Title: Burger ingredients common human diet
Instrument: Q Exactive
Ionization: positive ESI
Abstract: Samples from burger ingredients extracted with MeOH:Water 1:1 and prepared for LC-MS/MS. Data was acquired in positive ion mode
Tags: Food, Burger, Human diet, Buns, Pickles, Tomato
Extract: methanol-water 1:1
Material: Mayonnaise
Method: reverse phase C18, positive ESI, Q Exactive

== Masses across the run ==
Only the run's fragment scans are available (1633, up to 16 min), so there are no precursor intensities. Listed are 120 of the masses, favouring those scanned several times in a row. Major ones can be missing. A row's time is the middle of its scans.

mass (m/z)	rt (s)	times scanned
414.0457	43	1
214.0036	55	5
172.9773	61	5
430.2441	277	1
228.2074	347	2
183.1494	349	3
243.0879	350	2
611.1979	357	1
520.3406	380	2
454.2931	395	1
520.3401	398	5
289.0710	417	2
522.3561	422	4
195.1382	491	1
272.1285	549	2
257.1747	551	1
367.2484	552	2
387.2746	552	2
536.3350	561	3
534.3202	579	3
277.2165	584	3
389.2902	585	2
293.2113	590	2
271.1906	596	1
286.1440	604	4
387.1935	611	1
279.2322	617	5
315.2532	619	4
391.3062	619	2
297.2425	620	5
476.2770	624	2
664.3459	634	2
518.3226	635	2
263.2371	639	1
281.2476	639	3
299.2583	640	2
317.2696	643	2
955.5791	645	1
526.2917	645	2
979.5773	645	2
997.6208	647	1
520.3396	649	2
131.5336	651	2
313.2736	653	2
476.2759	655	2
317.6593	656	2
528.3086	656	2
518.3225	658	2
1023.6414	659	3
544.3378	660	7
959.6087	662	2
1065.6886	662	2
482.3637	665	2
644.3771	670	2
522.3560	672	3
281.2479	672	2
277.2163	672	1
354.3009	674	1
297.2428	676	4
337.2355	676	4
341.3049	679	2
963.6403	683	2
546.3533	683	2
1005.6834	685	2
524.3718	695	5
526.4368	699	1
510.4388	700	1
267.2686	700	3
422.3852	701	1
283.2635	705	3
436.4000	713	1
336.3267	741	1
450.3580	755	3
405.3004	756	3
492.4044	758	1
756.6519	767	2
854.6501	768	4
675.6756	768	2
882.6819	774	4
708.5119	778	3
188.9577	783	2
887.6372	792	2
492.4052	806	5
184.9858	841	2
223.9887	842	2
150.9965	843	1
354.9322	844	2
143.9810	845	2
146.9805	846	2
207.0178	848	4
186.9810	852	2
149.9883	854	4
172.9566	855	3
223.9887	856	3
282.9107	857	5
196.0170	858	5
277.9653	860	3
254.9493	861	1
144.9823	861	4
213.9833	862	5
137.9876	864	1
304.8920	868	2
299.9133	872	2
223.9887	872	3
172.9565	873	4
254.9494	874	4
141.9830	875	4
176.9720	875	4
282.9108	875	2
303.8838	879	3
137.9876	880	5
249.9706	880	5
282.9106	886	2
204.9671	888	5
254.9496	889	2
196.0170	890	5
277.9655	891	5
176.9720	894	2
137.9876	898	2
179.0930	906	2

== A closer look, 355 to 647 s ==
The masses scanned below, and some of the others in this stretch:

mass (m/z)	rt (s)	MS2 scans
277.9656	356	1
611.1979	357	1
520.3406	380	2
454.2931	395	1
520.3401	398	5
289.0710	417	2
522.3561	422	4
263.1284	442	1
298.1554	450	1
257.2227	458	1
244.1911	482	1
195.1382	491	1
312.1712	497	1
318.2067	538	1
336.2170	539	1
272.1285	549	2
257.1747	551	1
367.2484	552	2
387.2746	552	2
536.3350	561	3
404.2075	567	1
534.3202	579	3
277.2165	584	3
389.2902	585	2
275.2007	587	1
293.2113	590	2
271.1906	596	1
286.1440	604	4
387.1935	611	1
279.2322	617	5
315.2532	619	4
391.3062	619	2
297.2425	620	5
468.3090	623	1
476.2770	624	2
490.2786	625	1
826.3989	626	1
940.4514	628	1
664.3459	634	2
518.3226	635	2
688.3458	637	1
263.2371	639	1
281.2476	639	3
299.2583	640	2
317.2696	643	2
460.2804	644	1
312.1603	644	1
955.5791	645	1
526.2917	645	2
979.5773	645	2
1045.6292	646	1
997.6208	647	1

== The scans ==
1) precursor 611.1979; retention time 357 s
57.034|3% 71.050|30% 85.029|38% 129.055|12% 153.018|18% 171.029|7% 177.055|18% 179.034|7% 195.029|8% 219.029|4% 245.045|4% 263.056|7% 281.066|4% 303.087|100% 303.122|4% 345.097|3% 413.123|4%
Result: [M+H]+ of C28H34O15: Neohesperidin, COc1ccc(C2CC(=O)c3c(O)cc(OC4OC(CO)C(O)C(O)C4OC4OC(C)C(O)C(O)C4O)cc3O2)cc1O, or an isomer much like it. Class: Flavonoids.
Peak formulas, by exact mass:
71.050 = C4H7O+
85.029 = C4H5O2+
129.055 = C6H9O3+
153.018 = C7H5O4+
171.029 = C7H7O5+
177.055 = C10H9O3+
179.034 = C9H7O4+
195.029 = C9H7O5+
219.029 = C11H7O5+
263.056 = C13H11O6+
303.087 = C16H15O6+

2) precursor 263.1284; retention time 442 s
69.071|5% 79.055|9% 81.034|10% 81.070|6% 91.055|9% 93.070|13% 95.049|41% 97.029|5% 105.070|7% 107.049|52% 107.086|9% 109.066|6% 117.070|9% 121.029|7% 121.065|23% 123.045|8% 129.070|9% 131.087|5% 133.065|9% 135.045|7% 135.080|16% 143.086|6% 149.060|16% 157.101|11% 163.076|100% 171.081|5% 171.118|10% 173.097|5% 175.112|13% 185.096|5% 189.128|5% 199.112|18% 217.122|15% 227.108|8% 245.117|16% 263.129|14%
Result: Composition C15H19O4+; not identified further.
Peak formulas, by exact mass:
69.071 = C5H9+
79.055 = C6H7+
81.034 = C5H5O+
81.070 = C6H9+
91.055 = C7H7+
93.070 = C7H9+
95.049 = C6H7O+
97.029 = C5H5O2+
105.070 = C8H9+
107.049 = C7H7O+
107.086 = C8H11+
109.066 = C7H9O+
117.070 = C9H9+
121.029 = C7H5O2+
121.065 = C8H9O+
123.045 = C7H7O2+
129.070 = C10H9+
131.087 = C10H11+
133.065 = C9H9O+
135.045 = C8H7O2+
135.080 = C9H11O+
143.086 = C11H11+
149.060 = C9H9O2+
157.101 = C12H13+
163.076 = C10H11O2+
171.081 = C12H11O+ (C3H8O3 lost)
171.118 = C13H15+ (C2H4O4 lost)
173.097 = C12H13O+ (C3H6O3 lost)
175.112 = C12H15O+ (C3H4O3 lost)
185.096 = C13H13O+ (C2H6O3 lost)
189.128 = C13H17O+ (C2H2O3 lost)
199.112 = C14H15O+ (CH2O2 + H2O lost)
217.122 = C14H17O2+ (CH2O2 lost)
227.108 = C15H15O2+ (2 H2O lost)
245.117 = C15H17O3+ (H2O lost)
263.129 = C15H19O4+ (precursor)

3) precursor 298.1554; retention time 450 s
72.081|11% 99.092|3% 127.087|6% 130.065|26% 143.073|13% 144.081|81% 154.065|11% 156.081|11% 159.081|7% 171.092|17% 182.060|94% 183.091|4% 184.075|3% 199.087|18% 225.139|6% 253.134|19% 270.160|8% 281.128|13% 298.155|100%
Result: Ion C17H20N3O2+, likely [M+H]+ of C17H19N3O2; structure open.
Structure candidates for C17H19N3O2 [M+H]+, most likely first:
CC(C)C1NC(=O)C2Cc3c([nH]c4ccccc34)CN2C1=O: 0.38
CCCN1CC(=O)N2Cc3[nH]c4ccccc4c3CC2C1=O: 0.18
none of these: 0.44
Peak formulas, by exact mass:
72.081 = C4H10N+
127.087 = C6H11N2O+
130.065 = C9H8N+
143.073 = C10H9N+•
144.081 = C10H10N+
154.065 = C11H8N+
156.081 = C11H10N+
159.081 = C11H11O+
171.092 = C11H11N2+
182.060 = C12H8NO+
183.091 = C12H11N2+
199.087 = C12H11N2O+ (C5H9NO lost)
225.139 = C15H17N2+ (C2H3NO2 lost)
253.134 = C16H17N2O+ (CH3NO lost)
270.160 = C16H20N3O+ (CO lost)
281.128 = C17H17N2O2+ (NH3 lost)
298.155 = C17H20N3O2+ (precursor)

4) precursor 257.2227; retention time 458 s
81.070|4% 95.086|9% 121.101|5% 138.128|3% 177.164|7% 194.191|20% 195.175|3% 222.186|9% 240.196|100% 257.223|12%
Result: Ion C14H29N2O2+, likely [M+H]+ of C14H28N2O2; structure open.
Structure candidates, most likely first:
tetradecanediamide, NC(=O)CCCCCCCCCCCCC(N)=O as [M+H]+: 0.44
13-cyanotridecanoic acid, N#CCCCCCCCCCCCCC(=O)O as [M+NH4]+: 0.07
none of these: 0.49
Peak formulas, by exact mass:
81.070 = C6H9+
95.086 = C7H11+
121.101 = C9H13+
177.164 = C13H21+
194.191 = C13H24N+ (CH5NO2 lost)
222.186 = C14H24NO+ (H2O + NH3 lost)
240.196 = C14H26NO2+ (NH3 lost)
257.223 = C14H29N2O2+ (precursor)

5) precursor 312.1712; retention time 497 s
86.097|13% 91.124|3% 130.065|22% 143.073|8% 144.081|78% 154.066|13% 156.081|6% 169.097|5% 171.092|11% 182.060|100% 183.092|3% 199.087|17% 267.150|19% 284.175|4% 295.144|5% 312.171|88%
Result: Composition C18H22N3O2+; not identified further.
Peak formulas, by exact mass:
86.097 = C5H12N+
130.065 = C9H8N+
144.081 = C10H10N+
154.066 = C11H8N+
156.081 = C11H10N+
169.097 = C8H13N2O2+
171.092 = C11H11N2+
182.060 = C12H8NO+
199.087 = C12H11N2O+
267.150 = C17H19N2O+ (CH3NO lost)
295.144 = C18H19N2O2+ (NH3 lost)
312.171 = C18H22N3O2+ (precursor)

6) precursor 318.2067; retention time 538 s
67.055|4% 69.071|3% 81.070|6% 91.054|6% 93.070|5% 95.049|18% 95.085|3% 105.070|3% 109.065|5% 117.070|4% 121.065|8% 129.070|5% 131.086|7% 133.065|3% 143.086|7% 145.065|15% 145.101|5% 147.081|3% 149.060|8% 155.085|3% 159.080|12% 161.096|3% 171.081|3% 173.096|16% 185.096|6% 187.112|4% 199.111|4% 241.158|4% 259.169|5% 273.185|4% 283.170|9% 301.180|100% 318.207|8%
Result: Composition C19H28NO3+; not identified further.
Peak formulas, by exact mass:
67.055 = C5H7+
81.070 = C6H9+
91.054 = C7H7+
93.070 = C7H9+
95.049 = C6H7O+
109.065 = C7H9O+
117.070 = C9H9+
121.065 = C8H9O+
129.070 = C10H9+
131.086 = C10H11+
143.086 = C11H11+
145.065 = C10H9O+
145.101 = C11H13+
149.060 = C9H9O2+
159.080 = C11H11O+
173.096 = C12H13O+
185.096 = C13H13O+
259.169 = C17H23O2+ (C2H5NO lost)
273.185 = C18H25O2+ (CH3NO lost)
283.170 = C19H23O2+ (H2O + NH3 lost)
301.180 = C19H25O3+ (NH3 lost)
318.207 = C19H28NO3+ (precursor)

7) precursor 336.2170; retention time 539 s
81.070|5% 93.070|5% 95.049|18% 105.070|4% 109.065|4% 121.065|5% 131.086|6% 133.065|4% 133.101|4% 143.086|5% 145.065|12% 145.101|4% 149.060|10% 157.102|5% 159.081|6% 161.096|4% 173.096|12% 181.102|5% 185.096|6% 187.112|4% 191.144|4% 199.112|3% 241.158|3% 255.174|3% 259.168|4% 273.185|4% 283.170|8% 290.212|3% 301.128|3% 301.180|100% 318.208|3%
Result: Ion C19H30NO4+, likely [M+NH4]+ of C19H26O4; structure open.
Peak formulas, by exact mass:
81.070 = C6H9+
93.070 = C7H9+
95.049 = C6H7O+
121.065 = C8H9O+
131.086 = C10H11+
133.065 = C9H9O+
143.086 = C11H11+
145.065 = C10H9O+
149.060 = C9H9O2+
157.102 = C12H13+
159.081 = C11H11O+
173.096 = C12H13O+
181.102 = C14H13+
187.112 = C13H15O+
273.185 = C18H25O2+ (CH5NO2 lost)
283.170 = C19H23O2+ (2 H2O + NH3 lost)
301.180 = C19H25O3+ (H2O + NH3 lost)

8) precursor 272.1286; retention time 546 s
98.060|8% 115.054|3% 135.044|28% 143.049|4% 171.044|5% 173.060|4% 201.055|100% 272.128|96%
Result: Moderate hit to Piperyline, O=C(C=CC=Cc1ccc2c(c1)OCO2)N1CCCC1; C16H17NO3 as [M+H]+. The formula is firmer than the structure.
Peak formulas, by exact mass:
98.060 = C5H8NO+
115.054 = C9H7+
135.044 = C8H7O2+
143.049 = C10H7O+
171.044 = C11H7O2+
173.060 = C11H9O2+ (C5H9NO lost)
201.055 = C12H9O3+ (C4H9N lost)
272.128 = C16H18NO3+ (precursor)

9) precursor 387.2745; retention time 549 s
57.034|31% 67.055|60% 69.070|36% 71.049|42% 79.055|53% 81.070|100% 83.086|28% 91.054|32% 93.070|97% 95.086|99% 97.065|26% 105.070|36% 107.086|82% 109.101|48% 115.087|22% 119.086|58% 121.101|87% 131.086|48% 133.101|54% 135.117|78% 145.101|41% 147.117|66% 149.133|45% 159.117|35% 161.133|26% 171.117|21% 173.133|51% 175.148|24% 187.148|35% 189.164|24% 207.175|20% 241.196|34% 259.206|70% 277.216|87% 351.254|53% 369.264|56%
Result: Ion C21H39O6+, likely [M+H]+ of C21H38O6; structure open.
Peak formulas, by exact mass:
57.034 = C3H5O+
67.055 = C5H7+
69.070 = C5H9+
71.049 = C4H7O+
79.055 = C6H7+
81.070 = C6H9+
83.086 = C6H11+
91.054 = C7H7+
93.070 = C7H9+
95.086 = C7H11+
97.065 = C6H9O+
105.070 = C8H9+
107.086 = C8H11+
109.101 = C8H13+
119.086 = C9H11+
121.101 = C9H13+
131.086 = C10H11+
133.101 = C10H13+
135.117 = C10H15+
145.101 = C11H13+
147.117 = C11H15+
149.133 = C11H17+
159.117 = C12H15+
161.133 = C12H17+
171.117 = C13H15+
173.133 = C13H17+
175.148 = C13H19+
187.148 = C14H19+
189.164 = C14H21+
207.175 = C14H23O+
241.196 = C18H25+
259.206 = C18H27O+
277.216 = C18H29O2+
351.254 = C21H35O4+ (2 H2O lost)
369.264 = C21H37O5+ (H2O lost)

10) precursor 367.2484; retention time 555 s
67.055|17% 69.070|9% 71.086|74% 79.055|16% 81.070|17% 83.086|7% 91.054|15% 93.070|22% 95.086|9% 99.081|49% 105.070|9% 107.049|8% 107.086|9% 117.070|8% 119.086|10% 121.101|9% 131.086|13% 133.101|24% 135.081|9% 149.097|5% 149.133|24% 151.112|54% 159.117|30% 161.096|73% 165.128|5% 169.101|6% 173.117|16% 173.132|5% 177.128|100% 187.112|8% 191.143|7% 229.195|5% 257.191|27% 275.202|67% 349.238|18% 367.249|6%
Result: Ion C21H35O5+, likely [M+H]+ of C21H34O5; structure open.
Peak formulas, by exact mass:
67.055 = C5H7+
69.070 = C5H9+
71.086 = C5H11+
79.055 = C6H7+
81.070 = C6H9+
83.086 = C6H11+
91.054 = C7H7+
93.070 = C7H9+
95.086 = C7H11+
99.081 = C6H11O+
105.070 = C8H9+
107.049 = C7H7O+
107.086 = C8H11+
117.070 = C9H9+
119.086 = C9H11+
121.101 = C9H13+
131.086 = C10H11+
133.101 = C10H13+
135.081 = C9H11O+
149.097 = C10H13O+
149.133 = C11H17+
151.112 = C10H15O+
159.117 = C12H15+
161.096 = C11H13O+
165.128 = C11H17O+
169.101 = C13H13+
173.117 = C9H17O3+
173.132 = C13H17+
177.128 = C12H17O+
187.112 = C13H15O+
191.143 = C13H19O+
229.195 = C17H25+
257.191 = C18H25O+
275.202 = C18H27O2+ (C3H8O3 lost)
349.238 = C21H33O4+ (H2O lost)
367.249 = C21H35O5+ (precursor)

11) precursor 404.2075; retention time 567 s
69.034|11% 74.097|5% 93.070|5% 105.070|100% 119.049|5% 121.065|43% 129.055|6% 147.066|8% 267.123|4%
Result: Ion C22H30NO6+, likely [M+NH4]+ of C22H26O6; structure open.
Structure candidates for C22H26O6 [M+NH4]+, most likely first:
Cc1ccc(C2OC3COC(c4ccc(C)cc4)OC3C(C(O)CO)O2)cc1: 0.47
Cc1ccc(C2OCC(C(O)C(O)C3COC(c4ccc(C)cc4)O3)O2)cc1: 0.09
Cc1ccccc1C1OC2COC(c3ccccc3C)OC2C(C(O)CO)O1: 0.04
Cc1ccc(C2OCC(C3OC(c4ccc(C)cc4)OC3C(O)CO)O2)cc1: 0.03
none of these: 0.37
Peak formulas, by exact mass:
69.034 = C4H5O+
93.070 = C7H9+
105.070 = C8H9+
119.049 = C8H7O+
121.065 = C8H9O+
129.055 = C6H9O3+
147.066 = C6H11O4+

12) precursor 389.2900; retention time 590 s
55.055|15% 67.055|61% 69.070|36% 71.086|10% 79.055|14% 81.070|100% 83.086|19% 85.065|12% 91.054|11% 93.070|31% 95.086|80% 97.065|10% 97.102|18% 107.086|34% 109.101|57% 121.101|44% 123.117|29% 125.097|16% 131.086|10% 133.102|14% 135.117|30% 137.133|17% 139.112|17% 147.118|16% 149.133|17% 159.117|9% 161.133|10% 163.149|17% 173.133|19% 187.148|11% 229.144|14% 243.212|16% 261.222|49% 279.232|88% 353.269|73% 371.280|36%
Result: Ion C21H41O6+, likely [M+H]+ of C21H40O6; structure open. Class: Fatty Acyls.
Peak formulas, by exact mass:
55.055 = C4H7+
67.055 = C5H7+
69.070 = C5H9+
71.086 = C5H11+
79.055 = C6H7+
81.070 = C6H9+
83.086 = C6H11+
85.065 = C5H9O+
91.054 = C7H7+
93.070 = C7H9+
95.086 = C7H11+
97.065 = C6H9O+
97.102 = C7H13+
107.086 = C8H11+
109.101 = C8H13+
121.101 = C9H13+
123.117 = C9H15+
125.097 = C8H13O+
131.086 = C10H11+
133.102 = C10H13+
135.117 = C10H15+
137.133 = C10H17+
139.112 = C9H15O+
147.118 = C11H15+
149.133 = C11H17+
159.117 = C12H15+
161.133 = C12H17+
163.149 = C12H19+
173.133 = C13H17+
187.148 = C14H19+
229.144 = C12H21O4+
261.222 = C18H29O+
279.232 = C18H31O2+
353.269 = C21H37O4+ (2 H2O lost)
371.280 = C21H39O5+ (H2O lost)

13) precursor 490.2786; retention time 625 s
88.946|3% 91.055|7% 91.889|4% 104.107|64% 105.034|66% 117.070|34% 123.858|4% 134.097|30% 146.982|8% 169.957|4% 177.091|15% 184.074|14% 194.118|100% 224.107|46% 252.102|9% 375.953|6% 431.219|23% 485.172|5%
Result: Candidate ion formulas, none certain: C25H41NNaO7+, score 0.12.

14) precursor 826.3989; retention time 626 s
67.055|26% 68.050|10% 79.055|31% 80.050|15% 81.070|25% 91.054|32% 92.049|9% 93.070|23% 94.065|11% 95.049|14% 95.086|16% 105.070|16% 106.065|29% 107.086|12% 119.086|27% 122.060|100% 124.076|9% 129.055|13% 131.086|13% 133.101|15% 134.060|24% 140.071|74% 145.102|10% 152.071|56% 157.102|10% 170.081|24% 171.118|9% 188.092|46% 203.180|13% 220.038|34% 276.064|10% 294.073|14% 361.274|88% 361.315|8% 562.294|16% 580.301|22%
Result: Not annotated.

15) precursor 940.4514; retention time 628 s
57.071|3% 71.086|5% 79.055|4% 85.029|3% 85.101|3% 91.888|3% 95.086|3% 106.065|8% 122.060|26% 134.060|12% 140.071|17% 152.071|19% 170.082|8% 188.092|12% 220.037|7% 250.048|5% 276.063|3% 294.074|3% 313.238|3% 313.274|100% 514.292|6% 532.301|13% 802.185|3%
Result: Unknown.

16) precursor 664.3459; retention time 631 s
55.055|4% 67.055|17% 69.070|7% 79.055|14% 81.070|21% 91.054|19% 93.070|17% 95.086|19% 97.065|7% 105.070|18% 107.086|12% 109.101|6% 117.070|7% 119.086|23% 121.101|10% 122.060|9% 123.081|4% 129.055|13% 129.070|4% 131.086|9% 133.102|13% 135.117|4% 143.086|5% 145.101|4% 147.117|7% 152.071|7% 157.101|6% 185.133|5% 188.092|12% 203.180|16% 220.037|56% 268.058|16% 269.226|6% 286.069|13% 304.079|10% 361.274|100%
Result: Ion C31H55NO12P+, likely [M+H]+ of C31H54NO12P; structure open.
Structure candidates for C31H54NO12P [M+H]+, most likely first:
CCCCCC=CCC=CCC=CCC=CCCCC(=O)OC(CO)COP(=O)(O)OCCNCC1(O)OCC(O)C(O)C1O (in silico): 0.15
CCCCCC=CCC=CCC=CCC=CCCCC(=O)OCC(O)COP(=O)(O)OCCNCC1(O)OCC(O)C(O)C1O (in silico): 0.03
none of these: 0.82
Peak formulas, by exact mass:
55.055 = C4H7+
67.055 = C5H7+
69.070 = C5H9+
79.055 = C6H7+
81.070 = C6H9+
91.054 = C7H7+
93.070 = C7H9+
95.086 = C7H11+
97.065 = C6H9O+
105.070 = C8H9+
107.086 = C8H11+
109.101 = C8H13+
117.070 = C9H9+
119.086 = C9H11+
121.101 = C9H13+
122.060 = C7H8NO+
129.055 = C6H9O3+
129.070 = C10H9+
131.086 = C10H11+
133.102 = C10H13+
143.086 = C11H11+
147.117 = C11H15+
152.071 = C8H10NO2+
157.101 = C12H13+
185.133 = C14H17+
188.092 = C8H14NO4+
203.180 = C15H23+
220.037 = C7H11NO5P+
268.058 = C8H15NO7P+
269.226 = C20H29+
286.069 = C8H17NO8P+
304.079 = C8H19NO9P+
361.274 = C23H37O3+

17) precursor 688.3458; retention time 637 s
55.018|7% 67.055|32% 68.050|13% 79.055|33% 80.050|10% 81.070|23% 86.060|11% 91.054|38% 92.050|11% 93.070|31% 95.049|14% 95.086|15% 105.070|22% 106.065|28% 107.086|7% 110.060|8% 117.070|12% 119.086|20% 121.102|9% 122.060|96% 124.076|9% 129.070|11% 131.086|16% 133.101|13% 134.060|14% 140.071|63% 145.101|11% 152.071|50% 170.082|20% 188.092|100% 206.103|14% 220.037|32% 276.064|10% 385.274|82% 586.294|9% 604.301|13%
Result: Tentatively CCC=CCC=CCC=CCC=CCC=CCC=CCCC(=O)OC(CO)COP(=O)(O)OCCNCC1(O)OCC(O)C(O)C1O or a related isomer (C33H54NO12P, [M+H]+).
Peak formulas, by exact mass:
55.018 = C3H3O+
67.055 = C5H7+
68.050 = C4H6N+
79.055 = C6H7+
80.050 = C5H6N+
81.070 = C6H9+
86.060 = C4H8NO+
91.054 = C7H7+
92.050 = C6H6N+
93.070 = C7H9+
95.049 = C6H7O+
95.086 = C7H11+
105.070 = C8H9+
106.065 = C7H8N+
107.086 = C8H11+
110.060 = C6H8NO+
117.070 = C9H9+
119.086 = C9H11+
121.102 = C9H13+
122.060 = C7H8NO+
124.076 = C7H10NO+
129.070 = C10H9+
131.086 = C10H11+
133.101 = C10H13+
134.060 = C8H8NO+
140.071 = C7H10NO2+
145.101 = C11H13+
152.071 = C8H10NO2+
170.082 = C8H12NO3+
188.092 = C8H14NO4+
206.103 = C8H16NO5+
220.037 = C7H11NO5P+
276.064 = C10H15NO6P+
385.274 = C25H37O3+
586.294 = C32H45NO7P+
604.301 = C29H49O11P+•

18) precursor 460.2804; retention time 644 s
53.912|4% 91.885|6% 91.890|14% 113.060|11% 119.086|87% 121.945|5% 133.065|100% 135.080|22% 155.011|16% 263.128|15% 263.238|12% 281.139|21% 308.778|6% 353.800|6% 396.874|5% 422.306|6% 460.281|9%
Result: Candidate ion formulas, none certain: C21H44NNaO6P+, score 0.70; C25H38N3O5+, score 0.18. If right, neutral C21H44NO6P, [M+Na]+. Assuming C21H44NNaO6P+: fragments: 263.238 C18H31O+, 135.080 C9H11O+, 133.065 C9H9O+, 119.086 C9H11+, 113.060 C6H9O2+.

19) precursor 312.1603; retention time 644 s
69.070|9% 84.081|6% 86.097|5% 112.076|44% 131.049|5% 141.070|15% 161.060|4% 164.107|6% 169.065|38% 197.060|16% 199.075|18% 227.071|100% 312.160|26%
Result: [M+H]+ of C19H21NO3, probably Piperettine, O=C(C=CC=CC=Cc1ccc2c(c1)OCO2)N1CCCCC1. Class: Benzodioxoles.
Structure candidates for C19H21NO3 [M+H]+, most likely first:
Piperettine, O=C(C=CC=CC=Cc1ccc2c(c1)OCO2)N1CCCCC1: 0.71
none of these: 0.29
Peak formulas, by exact mass:
69.070 = C5H9+
84.081 = C5H10N+ tetrahydropyridinium (piperidine type)
86.097 = C5H12N+ from *N1CCCCC1
112.076 = C6H10NO+ from *C(=O)N1CCCCC1
131.049 = C9H7O+
141.070 = C11H9+
164.107 = C10H14NO+ from *C=CC=CC(=O)N1CCCCC1
169.065 = C12H9O+
197.060 = C13H9O2+
199.075 = C13H11O2+ from *C=CC=CC=Cc1ccc2c(c1)OCO2
227.071 = C14H11O3+ from *C(=O)C=CC=CC=Cc1ccc2c(c1)OCO2
312.160 = C19H22NO3+ (precursor)

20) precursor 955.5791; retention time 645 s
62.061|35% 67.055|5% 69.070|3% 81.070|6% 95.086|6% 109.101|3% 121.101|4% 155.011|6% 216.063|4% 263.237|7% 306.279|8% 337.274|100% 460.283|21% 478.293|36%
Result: Best ion formula, uncertain: C46H89N2O14P2+. Class: Glycerophospholipids.
Peak formulas, by exact mass:
62.061 = C2H8NO+
67.055 = C5H7+
81.070 = C6H9+
95.086 = C7H11+
155.011 = C3H8O5P+
216.063 = C5H15NO6P+
263.237 = C18H31O+
306.279 = C20H36NO+
337.274 = C21H37O3+
460.283 = C23H43NO6P+
478.293 = C23H45NO7P+

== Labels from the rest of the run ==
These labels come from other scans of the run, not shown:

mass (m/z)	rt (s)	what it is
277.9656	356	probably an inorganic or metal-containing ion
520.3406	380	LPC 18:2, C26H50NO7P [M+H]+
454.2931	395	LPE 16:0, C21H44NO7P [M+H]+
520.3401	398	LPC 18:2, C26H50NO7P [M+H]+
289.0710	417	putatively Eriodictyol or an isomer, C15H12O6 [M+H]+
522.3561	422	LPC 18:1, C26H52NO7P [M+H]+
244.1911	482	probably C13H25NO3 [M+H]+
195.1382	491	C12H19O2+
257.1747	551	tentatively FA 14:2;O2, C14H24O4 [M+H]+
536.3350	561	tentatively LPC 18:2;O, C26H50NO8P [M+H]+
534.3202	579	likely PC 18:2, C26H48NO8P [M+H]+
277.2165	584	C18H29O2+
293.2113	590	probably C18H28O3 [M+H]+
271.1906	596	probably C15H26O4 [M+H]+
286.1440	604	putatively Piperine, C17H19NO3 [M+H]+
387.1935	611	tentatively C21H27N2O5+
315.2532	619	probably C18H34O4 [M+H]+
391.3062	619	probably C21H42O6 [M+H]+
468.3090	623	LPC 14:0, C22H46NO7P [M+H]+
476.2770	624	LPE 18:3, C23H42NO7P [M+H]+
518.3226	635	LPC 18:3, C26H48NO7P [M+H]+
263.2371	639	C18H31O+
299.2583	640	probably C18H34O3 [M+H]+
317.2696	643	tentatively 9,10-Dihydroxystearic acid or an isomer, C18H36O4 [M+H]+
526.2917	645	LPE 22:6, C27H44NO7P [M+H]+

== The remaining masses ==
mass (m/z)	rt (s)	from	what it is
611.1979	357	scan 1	Neohesperidin or an isomer, C28H34O15 [M+H]+
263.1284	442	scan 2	C15H19O4+
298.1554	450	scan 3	probably C17H19N3O2 [M+H]+
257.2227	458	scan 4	probably C14H28N2O2 [M+H]+
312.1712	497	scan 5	C18H22N3O2+
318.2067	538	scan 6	C19H28NO3+
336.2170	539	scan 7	probably C19H26O4 [M+NH4]+
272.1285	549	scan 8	tentatively Piperyline or an isomer, C16H17NO3 [M+H]+
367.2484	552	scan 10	probably C21H34O5 [M+H]+
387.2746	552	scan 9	probably C21H38O6 [M+H]+
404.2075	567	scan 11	probably C22H26O6 [M+NH4]+
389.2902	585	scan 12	probably C21H40O6 [M+H]+
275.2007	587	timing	probably [M+H-H2O]+ of the molecule that gives 293.2113 (C18H28O3)
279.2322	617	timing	probably [M+H-2H2O]+ of the molecule that gives 315.2532 (C18H34O4)
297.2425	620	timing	probably [M+H-H2O]+ of the molecule that gives 315.2532 (C18H34O4)
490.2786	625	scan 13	unknown
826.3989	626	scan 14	unknown
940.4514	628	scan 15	unknown
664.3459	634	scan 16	probably C31H54NO12P [M+H]+
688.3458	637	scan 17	tentatively CCC=CCC=CCC=CCC=CCC=CCC=CCCC(=O)OC(CO)COP(=O)(O)OCCNCC1(O)OCC(O)C(O)C1O or an isomer, C33H54NO12P [M+H]+
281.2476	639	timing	probably [M+H-2H2O]+ of the molecule that gives 317.2696 (tentatively 9,10-Dihydroxystearic acid or an isomer)
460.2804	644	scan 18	unknown
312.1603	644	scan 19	likely Piperettine, C19H21NO3 [M+H]+
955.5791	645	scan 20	tentatively C46H89N2O14P2+
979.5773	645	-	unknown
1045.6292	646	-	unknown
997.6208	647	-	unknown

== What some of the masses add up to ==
- At 590 s, 2 masses probably come from one molecule, C18H28O3: 293.2113 [M+H]+ and 275.2007 [M+H-H2O]+.
- At 619 s, 3 masses probably come from one molecule, C18H34O4: 315.2532 [M+H]+, 297.2425 [M+H-H2O]+ and 279.2322 [M+H-2H2O]+.
- At 643 s, 2 masses probably come from one molecule, tentatively 9,10-Dihydroxystearic acid or an isomer (C18H36O4): 317.2696 [M+H]+ and 281.2476 [M+H-2H2O]+.